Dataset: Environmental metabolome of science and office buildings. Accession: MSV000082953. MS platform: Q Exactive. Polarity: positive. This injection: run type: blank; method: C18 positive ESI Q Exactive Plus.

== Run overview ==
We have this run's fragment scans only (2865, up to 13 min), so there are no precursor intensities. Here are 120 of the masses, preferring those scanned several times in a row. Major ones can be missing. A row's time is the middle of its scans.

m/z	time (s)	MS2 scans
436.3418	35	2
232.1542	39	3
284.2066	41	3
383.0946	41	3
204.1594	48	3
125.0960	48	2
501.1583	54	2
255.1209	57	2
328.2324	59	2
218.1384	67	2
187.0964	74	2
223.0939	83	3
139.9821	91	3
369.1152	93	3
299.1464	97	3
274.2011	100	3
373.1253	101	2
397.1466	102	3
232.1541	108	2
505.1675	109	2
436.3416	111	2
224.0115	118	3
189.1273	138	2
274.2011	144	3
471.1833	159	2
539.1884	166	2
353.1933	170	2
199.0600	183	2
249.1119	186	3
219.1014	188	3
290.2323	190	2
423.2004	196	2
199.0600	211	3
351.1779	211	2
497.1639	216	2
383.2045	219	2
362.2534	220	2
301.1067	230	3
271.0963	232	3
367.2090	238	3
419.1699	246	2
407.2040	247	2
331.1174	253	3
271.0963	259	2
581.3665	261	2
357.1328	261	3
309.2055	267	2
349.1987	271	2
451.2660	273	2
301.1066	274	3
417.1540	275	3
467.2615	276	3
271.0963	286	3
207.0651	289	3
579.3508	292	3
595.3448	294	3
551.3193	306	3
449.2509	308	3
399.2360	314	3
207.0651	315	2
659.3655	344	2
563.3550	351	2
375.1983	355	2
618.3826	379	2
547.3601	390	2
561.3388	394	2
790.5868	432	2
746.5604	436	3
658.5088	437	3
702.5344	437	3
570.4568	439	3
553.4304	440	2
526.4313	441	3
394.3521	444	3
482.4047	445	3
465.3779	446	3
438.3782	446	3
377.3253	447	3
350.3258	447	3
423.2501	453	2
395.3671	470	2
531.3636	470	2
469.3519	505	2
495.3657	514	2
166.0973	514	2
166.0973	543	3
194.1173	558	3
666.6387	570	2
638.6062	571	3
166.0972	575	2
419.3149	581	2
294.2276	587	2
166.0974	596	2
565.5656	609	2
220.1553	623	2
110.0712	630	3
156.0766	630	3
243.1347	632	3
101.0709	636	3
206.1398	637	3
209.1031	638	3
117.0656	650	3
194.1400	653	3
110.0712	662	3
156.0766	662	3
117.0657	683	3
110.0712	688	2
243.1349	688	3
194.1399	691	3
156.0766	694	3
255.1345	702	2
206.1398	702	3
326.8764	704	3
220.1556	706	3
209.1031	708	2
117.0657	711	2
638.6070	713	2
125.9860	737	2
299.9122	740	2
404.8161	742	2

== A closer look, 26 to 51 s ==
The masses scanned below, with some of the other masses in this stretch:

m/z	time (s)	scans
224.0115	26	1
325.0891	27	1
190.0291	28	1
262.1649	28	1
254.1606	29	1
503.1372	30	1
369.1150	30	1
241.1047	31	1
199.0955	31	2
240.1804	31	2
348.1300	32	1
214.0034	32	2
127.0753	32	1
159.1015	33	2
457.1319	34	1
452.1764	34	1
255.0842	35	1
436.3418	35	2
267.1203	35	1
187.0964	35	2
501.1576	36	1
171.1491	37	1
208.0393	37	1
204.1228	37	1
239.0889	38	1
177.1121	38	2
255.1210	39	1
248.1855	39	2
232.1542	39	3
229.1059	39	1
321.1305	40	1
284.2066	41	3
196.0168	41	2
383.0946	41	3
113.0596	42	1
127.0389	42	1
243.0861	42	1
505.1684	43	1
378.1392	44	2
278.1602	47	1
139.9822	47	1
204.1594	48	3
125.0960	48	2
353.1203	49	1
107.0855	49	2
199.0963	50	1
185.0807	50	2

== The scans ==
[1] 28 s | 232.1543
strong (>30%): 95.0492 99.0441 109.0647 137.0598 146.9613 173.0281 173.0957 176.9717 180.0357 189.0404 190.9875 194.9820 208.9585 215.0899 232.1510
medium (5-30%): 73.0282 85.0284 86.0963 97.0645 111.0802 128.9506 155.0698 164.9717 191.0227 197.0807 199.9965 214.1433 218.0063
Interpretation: Ion formula probably C11H22NO4+. This scan alone may not settle the call. Some main peaks are unassigned, so the spectrum may be mixed.

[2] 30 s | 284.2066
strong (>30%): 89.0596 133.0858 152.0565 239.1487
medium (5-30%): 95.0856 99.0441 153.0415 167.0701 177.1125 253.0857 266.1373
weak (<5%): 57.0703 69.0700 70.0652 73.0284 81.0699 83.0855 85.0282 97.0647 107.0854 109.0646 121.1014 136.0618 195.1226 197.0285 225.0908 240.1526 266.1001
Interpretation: Ion formula probably C12H30NO6+.
Assigned peaks:
69.0700 C5H9+
81.0699 C6H9+
85.0282 C4H5O2+
89.0596 C4H9O2+
95.0856 C7H11+
99.0441 C5H7O2+
133.0858 C6H13O3+
239.1487 C10H23O6+ (loss of C2H7N)
Ranked candidates for C12H26O6 [M+NH4]+:
3,6,9,12,15-Pentaoxaheptadecan-1-ol, CCOCCOCCOCCOCCOCCO, p=26%
something else, p=74%

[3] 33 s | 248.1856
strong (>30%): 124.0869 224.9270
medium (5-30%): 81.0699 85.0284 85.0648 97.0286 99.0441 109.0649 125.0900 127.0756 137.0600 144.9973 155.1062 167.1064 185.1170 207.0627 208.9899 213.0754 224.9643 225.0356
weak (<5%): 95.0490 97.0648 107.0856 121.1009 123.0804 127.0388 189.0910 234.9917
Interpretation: Ion formula probably C12H26NO4+. This scan alone may not settle the call.

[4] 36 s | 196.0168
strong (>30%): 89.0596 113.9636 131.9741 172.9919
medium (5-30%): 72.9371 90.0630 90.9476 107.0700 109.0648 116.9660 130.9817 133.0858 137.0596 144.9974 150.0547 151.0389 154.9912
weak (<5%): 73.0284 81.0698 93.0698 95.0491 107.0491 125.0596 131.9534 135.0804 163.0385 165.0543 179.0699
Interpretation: Reads as metal adduct ion.

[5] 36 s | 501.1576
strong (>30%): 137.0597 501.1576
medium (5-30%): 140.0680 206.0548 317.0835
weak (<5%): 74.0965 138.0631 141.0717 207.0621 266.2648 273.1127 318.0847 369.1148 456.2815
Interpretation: Tentatively Kelampayoside A, COc1cc(OC2OC(COC3OCC(O)(CO)C3O)C(O)C(O)C2O)cc(OC)c1OC or a related isomer (C20H30O13, [M+Na]+).
Assigned peaks:
137.0597 C8H9O2+
206.0548 C9H11NaO4+•
207.0621 C9H12NaO4+
317.0835 C11H18NaO9+ (loss of C9H12O4)
369.1148 C15H22NaO9+ (loss of C5H8O4)
501.1576 C20H30NaO13+ (precursor)
Ranked candidates for C20H30O13 [M+Na]+:
Kelampayoside A, COc1cc(OC2OC(COC3OCC(O)(CO)C3O)C(O)C(O)C2O)cc(OC)c1OC, p=14%
COc1cc(OC2OC(COC3OCC(O)C(O)C3O)C(O)C(O)C2O)cc(OC)c1OC, p=4%
something else, p=82%

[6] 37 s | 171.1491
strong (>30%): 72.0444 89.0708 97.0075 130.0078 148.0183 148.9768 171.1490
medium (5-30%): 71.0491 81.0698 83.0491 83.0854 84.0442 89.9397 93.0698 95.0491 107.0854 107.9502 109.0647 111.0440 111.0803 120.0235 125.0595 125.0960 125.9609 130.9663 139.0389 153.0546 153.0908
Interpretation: Ion formula probably C9H19N2O+. This scan alone may not settle the call. Some main peaks are unassigned, so the spectrum may be mixed.

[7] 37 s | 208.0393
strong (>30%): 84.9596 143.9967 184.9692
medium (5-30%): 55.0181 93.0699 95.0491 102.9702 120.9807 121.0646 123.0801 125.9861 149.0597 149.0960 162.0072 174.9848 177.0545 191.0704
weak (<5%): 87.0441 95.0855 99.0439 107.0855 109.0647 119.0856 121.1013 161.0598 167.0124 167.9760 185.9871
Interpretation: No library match. No formula scored well. Low-mass fragments fit 55.0181 C3H3O+.

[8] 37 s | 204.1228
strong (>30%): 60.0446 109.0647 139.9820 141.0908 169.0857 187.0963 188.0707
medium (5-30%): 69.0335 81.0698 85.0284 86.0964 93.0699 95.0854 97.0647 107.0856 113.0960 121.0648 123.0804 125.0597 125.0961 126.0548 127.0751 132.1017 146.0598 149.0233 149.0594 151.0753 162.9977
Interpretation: The ion is C9H18NO4+.
Assigned peaks:
69.0335 C4H5O+ (loss of C5H13NO3)
81.0698 C6H9+ (loss of C3H9NO4)
85.0284 C4H5O2+ (loss of C5H13NO2)
93.0699 C7H9+
95.0854 C7H11+ (loss of C2H7NO4)
97.0647 C6H9O+ (loss of C3H9NO3)
107.0856 C8H11+
109.0647 C7H9O+
113.0960 C7H13O+ (loss of C2H5NO3)
121.0648 C8H9O+
123.0804 C8H11O+
125.0597 C7H9O2+
125.0961 C8H13O+ (loss of CH5NO3)
127.0751 C7H11O2+ (loss of C2H7NO2)
141.0908 C8H13O2+ (loss of CH5NO2)
151.0753 C9H11O2+ (loss of 2 H2O + NH3)
169.0857 C9H13O3+ (loss of H2O + NH3)
187.0963 C9H15O4+ (loss of NH3)

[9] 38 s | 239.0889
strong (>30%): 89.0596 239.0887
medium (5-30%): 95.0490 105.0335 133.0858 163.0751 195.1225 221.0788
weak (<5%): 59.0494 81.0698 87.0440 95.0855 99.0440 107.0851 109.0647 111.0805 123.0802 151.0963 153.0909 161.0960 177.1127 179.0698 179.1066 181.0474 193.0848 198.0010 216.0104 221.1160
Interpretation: Likely formula C10H16O5 ([M+Na]+, ion C10H16NaO5+). This scan alone may not settle the call.
Assigned peaks:
59.0494 C3H7O+ (loss of C7H9NaO4)
81.0698 C6H9+ (loss of C4H7NaO5)
87.0440 C4H7O2+ (loss of C6H9NaO3)
89.0596 C4H9O2+ (loss of C6H7NaO3)
95.0490 C6H7O+ (loss of C4H9NaO4)
95.0855 C7H11+ (loss of C3H5NaO5)
99.0440 C5H7O2+ (loss of C5H9NaO3)
105.0335 C7H5O+
107.0851 C8H11+ (loss of C2H5NaO5)
109.0647 C7H9O+ (loss of C3H7NaO4)
111.0805 C7H11O+ (loss of C3H5NaO4)
123.0802 C8H11O+ (loss of C2H5NaO4)
133.0858 C6H13O3+ (loss of C4H3NaO2)
151.0963 C6H15O4+ (loss of C4HNaO)
153.0909 C9H13O2+ (loss of CH3NaO3)
163.0751 C10H11O2+
179.0698 C10H11O3+
181.0474 C7H10NaO4+ (loss of C3H6O)
221.0788 C10H14NaO4+ (loss of H2O)
239.0887 C10H16NaO5+ (precursor)

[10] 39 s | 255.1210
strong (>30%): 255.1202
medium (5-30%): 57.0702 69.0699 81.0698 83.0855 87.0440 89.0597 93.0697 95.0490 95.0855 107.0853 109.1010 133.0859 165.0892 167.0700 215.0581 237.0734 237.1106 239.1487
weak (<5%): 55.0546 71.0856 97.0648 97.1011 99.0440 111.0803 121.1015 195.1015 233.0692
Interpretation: Ion formula probably C11H20NaO5+. This scan alone may not settle the call.
Assigned peaks:
55.0546 C4H7+
57.0702 C4H9+ (loss of C7H11NaO5)
69.0699 C5H9+ (loss of C6H11NaO5)
71.0856 C5H11+ (loss of C6H9NaO5)
81.0698 C6H9+ (loss of C5H11NaO5)
83.0855 C6H11+ (loss of C5H9NaO5)
87.0440 C4H7O2+ (loss of C7H13NaO3)
89.0597 C4H9O2+ (loss of C7H11NaO3)
93.0697 C7H9+
95.0490 C6H7O+
95.0855 C7H11+ (loss of C4H9NaO5)
97.0648 C6H9O+ (loss of C5H11NaO4)
97.1011 C7H13+ (loss of C4H7NaO5)
99.0440 C5H7O2+ (loss of C6H13NaO3)
107.0853 C8H11+
109.1010 C8H13+ (loss of C3H7NaO5)
111.0803 C7H11O+ (loss of C4H9NaO4)
121.1015 C9H13+
133.0859 C6H13O3+ (loss of C5H7NaO2)
165.0892 C8H14NaO2+ (loss of C3H6O3)
167.0700 C9H11O3+
195.1015 C11H15O3+
255.1202 C11H20NaO5+ (precursor)

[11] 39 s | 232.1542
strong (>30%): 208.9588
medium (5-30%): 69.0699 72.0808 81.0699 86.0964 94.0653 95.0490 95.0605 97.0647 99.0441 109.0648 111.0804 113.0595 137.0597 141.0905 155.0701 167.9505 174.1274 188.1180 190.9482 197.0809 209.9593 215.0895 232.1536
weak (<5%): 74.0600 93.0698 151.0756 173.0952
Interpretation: The ion is C11H22NO4+. This scan alone may not settle the call.

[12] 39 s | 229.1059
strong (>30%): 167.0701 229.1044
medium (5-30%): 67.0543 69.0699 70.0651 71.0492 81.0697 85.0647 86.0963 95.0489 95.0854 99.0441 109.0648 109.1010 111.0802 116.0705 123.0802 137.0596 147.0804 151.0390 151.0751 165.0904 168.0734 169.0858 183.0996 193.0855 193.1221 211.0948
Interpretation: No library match. No formula scored well. Neutral losses: H2O to 211.0948, C2H4O2 to 169.0858, CH2O2 + H2O to 165.0904, C6H10O5 to 67.0543. Low-mass fragments fit 169.0858 C9H13O3+, 167.0701 C9H11O3+, 137.0596 C8H9O2+, 123.0802 C8H11O+, 111.0802 C7H11O+, 109.1010 C8H13+, 109.0648 C7H9O+, 99.0441 C5H7O2+, 95.0854 C7H11+, 95.0489 C6H7O+, 86.0963 C5H12N+, 85.0647 C5H9O+, 81.0697 C6H9+, 71.0492 C4H7O+, 70.0651 C4H8N+, 69.0699 C5H9+, 67.0543 C5H7+. Possible markers: 70.0651 (proline immonium).

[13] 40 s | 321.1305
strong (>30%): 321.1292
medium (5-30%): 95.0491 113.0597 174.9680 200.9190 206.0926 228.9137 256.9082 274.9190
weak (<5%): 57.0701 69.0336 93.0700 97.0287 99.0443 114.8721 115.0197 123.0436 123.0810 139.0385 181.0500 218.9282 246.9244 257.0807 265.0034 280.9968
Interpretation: Ion formula probably C15H22NaO6+. This scan alone may not settle the call.

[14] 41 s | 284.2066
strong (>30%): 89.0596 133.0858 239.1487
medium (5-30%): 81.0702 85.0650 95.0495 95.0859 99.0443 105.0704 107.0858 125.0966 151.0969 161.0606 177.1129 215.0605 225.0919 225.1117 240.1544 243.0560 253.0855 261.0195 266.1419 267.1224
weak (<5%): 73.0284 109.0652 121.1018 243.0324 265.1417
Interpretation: Likely formula C12H26O6 ([M+NH4]+, ion C12H30NO6+).
Assigned peaks:
73.0284 C3H5O2+
81.0702 C6H9+
85.0650 C5H9O+
89.0596 C4H9O2+
95.0495 C6H7O+
95.0859 C7H11+
99.0443 C5H7O2+
105.0704 C8H9+
107.0858 C8H11+
121.1018 C9H13+
125.0966 C8H13O+
133.0858 C6H13O3+
151.0969 C6H15O4+ (loss of C6H15NO2)
239.1487 C10H23O6+ (loss of C2H7N)

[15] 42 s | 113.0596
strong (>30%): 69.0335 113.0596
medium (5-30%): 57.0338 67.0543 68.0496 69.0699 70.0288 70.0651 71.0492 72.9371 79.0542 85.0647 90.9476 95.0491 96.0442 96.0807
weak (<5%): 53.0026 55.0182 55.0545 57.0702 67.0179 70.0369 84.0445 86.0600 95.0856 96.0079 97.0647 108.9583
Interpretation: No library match. No formula scored well. Neutral losses: H2O to 95.0491, CO to 85.0647, C2H2O to 71.0492, CH2O2 to 67.0543. Low-mass fragments fit 95.0491 C6H7O+, 85.0647 C5H9O+, 79.0542 C6H7+, 71.0492 C4H7O+, 70.0288 C3H4NO+, 69.0699 C5H9+, 69.0335 C4H5O+, 68.0496 C4H6N+, 67.0543 C5H7+, 57.0338 C3H5O+.

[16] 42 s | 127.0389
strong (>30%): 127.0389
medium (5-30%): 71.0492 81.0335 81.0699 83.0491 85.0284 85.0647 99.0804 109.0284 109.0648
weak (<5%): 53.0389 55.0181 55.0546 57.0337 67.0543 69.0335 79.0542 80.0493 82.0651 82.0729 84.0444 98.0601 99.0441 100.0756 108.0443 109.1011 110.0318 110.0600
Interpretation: The ion is C6H7O3+.

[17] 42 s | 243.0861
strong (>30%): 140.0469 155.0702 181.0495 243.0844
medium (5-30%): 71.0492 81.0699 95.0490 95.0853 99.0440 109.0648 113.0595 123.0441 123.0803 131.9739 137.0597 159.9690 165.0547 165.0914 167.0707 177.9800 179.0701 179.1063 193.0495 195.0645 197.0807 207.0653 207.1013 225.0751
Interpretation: [M+H]+ of C11H14O6; best candidate, uncertain: 2,3-dihydroxy-1-(4-hydroxy-3,5-dimethoxyphenyl)propan-1-one, COc1cc(C(=O)C(O)CO)cc(OC)c1O.
Assigned peaks:
71.0492 C4H7O+ (loss of C7H8O5)
81.0699 C6H9+ (loss of C5H6O6)
95.0490 C6H7O+ (loss of C5H8O5)
95.0853 C7H11+ (loss of C4H4O6)
99.0440 C5H7O2+ (loss of C6H8O4)
109.0648 C7H9O+ (loss of C4H6O5)
113.0595 C6H9O2+ (loss of C5H6O4)
123.0441 C7H7O2+ (loss of C4H8O4)
123.0803 C8H11O+ (loss of C3H4O5)
137.0597 C8H9O2+ (loss of C3H6O4)
140.0469 C7H8O3+•
155.0702 C8H11O3+ (loss of C3H4O3)
165.0547 C9H9O3+ (loss of C2H6O3)
165.0914 C10H13O2+ (loss of CH2O4)
167.0707 C9H11O3+ (loss of C2H4O3)
179.0701 C10H11O3+ (loss of CH2O2 + H2O)
181.0495 C9H9O4+ (loss of C2H6O2)
193.0495 C10H9O4+
195.0645 C10H11O4+ (loss of CH4O2)
197.0807 C10H13O4+ (loss of CH2O2)
207.0653 C11H11O4+ (loss of 2 H2O)
225.0751 C11H13O5+ (loss of H2O)
243.0844 C11H15O6+ (precursor)
Ranked candidates for C11H14O6 [M+H]+:
2,3-dihydroxy-1-(4-hydroxy-3,5-dimethoxyphenyl)propan-1-one, COc1cc(C(=O)C(O)CO)cc(OC)c1O, p=54%
methyl 2-hydroxy-2-(4-hydroxy-3,5-dimethoxyphenyl)acetate, COC(=O)C(O)c1cc(OC)c(O)c(OC)c1, p=3%
something else, p=43%

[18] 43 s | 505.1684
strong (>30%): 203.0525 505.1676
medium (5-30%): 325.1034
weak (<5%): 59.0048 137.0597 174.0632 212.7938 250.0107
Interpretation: Tentatively Hovetrichoside A, COc1cc(C(CO)C(OC2OC(CO)C(O)C(O)C2O)c2ccc(O)c(OC)c2)ccc1O or a related isomer (C23H30O11, [M+Na]+).
Assigned peaks:
137.0597 C8H9O2+
203.0525 C6H12NaO6+
325.1034 C17H18NaO5+ (loss of C6H12O6)
505.1676 C23H30NaO11+ (precursor)

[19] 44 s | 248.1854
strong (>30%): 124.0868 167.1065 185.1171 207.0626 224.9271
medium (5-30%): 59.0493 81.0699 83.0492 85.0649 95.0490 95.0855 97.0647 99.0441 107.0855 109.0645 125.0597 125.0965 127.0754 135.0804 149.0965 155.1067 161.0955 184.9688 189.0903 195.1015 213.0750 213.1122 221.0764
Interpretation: Ion formula probably C12H26NO4+.
Assigned peaks:
59.0493 C3H7O+ (loss of C9H19NO3)
81.0699 C6H9+
83.0492 C5H7O+
85.0649 C5H9O+ (loss of C7H17NO3)
95.0490 C6H7O+
95.0855 C7H11+
97.0647 C6H9O+
99.0441 C5H7O2+
107.0855 C8H11+
109.0645 C7H9O+
125.0597 C7H9O2+
125.0965 C8H13O+
127.0754 C7H11O2+
135.0804 C9H11O+
149.0965 C10H13O+
155.1067 C9H15O2+
167.1065 C10H15O2+
185.1171 C10H17O3+

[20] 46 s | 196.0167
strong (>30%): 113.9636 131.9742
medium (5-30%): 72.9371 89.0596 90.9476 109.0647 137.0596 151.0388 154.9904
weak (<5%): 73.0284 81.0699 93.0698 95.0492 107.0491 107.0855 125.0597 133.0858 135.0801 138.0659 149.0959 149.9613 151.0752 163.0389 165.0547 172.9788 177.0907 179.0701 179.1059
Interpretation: Reads as iron adduct ion (FeC6H10N3O+).

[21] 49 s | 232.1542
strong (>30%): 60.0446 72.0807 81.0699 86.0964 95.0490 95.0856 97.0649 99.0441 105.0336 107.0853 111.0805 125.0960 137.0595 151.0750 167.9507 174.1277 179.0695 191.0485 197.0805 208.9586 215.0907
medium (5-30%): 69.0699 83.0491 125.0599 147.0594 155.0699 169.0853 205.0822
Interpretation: Ion formula probably C11H22NO4+.
Assigned peaks:
69.0699 C5H9+ (loss of C6H13NO4)
81.0699 C6H9+ (loss of C5H13NO4)
83.0491 C5H7O+ (loss of C6H15NO3)
95.0490 C6H7O+
95.0856 C7H11+ (loss of C4H11NO4)
97.0649 C6H9O+ (loss of C5H13NO3)
99.0441 C5H7O2+ (loss of C6H15NO2)
105.0336 C7H5O+
107.0853 C8H11+
111.0805 C7H11O+ (loss of C4H11NO3)
125.0599 C7H9O2+
125.0960 C8H13O+ (loss of C3H9NO3)
137.0595 C8H9O2+
151.0750 C9H11O2+
155.0699 C8H11O3+
169.0853 C9H13O3+

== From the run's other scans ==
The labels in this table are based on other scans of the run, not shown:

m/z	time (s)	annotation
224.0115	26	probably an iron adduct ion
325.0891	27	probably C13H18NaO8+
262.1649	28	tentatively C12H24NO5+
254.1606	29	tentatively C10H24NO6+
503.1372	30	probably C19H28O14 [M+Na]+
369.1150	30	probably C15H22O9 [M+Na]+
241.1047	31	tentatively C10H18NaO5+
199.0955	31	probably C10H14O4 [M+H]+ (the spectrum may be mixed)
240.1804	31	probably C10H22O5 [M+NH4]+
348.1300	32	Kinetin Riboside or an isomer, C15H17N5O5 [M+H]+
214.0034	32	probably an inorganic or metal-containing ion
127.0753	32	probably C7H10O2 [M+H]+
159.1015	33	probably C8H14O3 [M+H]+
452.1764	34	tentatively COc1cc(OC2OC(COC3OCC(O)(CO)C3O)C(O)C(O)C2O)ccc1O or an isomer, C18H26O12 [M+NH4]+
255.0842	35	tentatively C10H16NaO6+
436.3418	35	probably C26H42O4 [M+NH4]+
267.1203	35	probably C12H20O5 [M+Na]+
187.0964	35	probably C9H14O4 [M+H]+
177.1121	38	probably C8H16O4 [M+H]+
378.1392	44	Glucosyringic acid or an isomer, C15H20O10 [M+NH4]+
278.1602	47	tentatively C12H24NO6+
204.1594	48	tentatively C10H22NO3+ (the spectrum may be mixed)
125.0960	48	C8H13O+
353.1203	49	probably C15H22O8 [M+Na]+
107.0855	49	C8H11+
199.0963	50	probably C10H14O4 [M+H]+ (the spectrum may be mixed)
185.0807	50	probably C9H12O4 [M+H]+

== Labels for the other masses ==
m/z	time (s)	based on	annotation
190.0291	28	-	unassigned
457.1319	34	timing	probably [M+Na]+ of the molecule that gives 452.1764 (C18H26O12)
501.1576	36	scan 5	tentatively Kelampayoside A or an isomer, C20H30O13 [M+Na]+
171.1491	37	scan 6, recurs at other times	tentatively C9H19N2O+ (the spectrum may be mixed) (perhaps background, or a peak's tail)
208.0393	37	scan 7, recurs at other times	unassigned (perhaps background, or a peak's tail)
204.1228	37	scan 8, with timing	probably [M+NH4]+ of the molecule that gives 187.0964 (C9H14O4)
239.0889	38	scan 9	probably C10H16O5 [M+Na]+
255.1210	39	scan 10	tentatively C11H20NaO5+
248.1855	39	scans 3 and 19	tentatively C12H26NO4+
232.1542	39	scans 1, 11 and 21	tentatively C11H22NO4+ (the spectrum may be mixed)
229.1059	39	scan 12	unassigned
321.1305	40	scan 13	tentatively C15H22NaO6+
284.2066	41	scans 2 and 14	probably C12H26O6 [M+NH4]+
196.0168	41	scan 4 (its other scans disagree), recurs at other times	probably a metal adduct ion (perhaps background, or a peak's tail)
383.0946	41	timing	probably [M+Na]+ of the molecule that gives 378.1392 (Glucosyringic acid or an isomer)
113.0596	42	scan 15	unassigned
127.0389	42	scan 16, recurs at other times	probably C6H7O3+ (perhaps background, or a peak's tail)
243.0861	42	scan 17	tentatively 2,3-dihydroxy-1-(4-hydroxy-3,5-dimethoxyphenyl)propan-1-one, C11H14O6 [M+H]+
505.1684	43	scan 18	tentatively Hovetrichoside A or an isomer, C23H30O11 [M+Na]+
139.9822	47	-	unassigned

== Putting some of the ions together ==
- At 34 s, 2 masses probably come from one molecule, tentatively COc1cc(OC2OC(COC3OCC(O)(CO)C3O)C(O)C(O)C2O)ccc1O or an isomer (C18H26O12): 452.1764 [M+NH4]+ and 457.1319 [M+Na]+.
- At 35 s, 2 masses probably come from one molecule, C9H14O4: 187.0964 [M+H]+ and 204.1228 [M+NH4]+.
- At 44 s, 2 masses probably come from one molecule, Glucosyringic acid or an isomer (C15H20O10): 378.1392 [M+NH4]+ and 383.0946 [M+Na]+.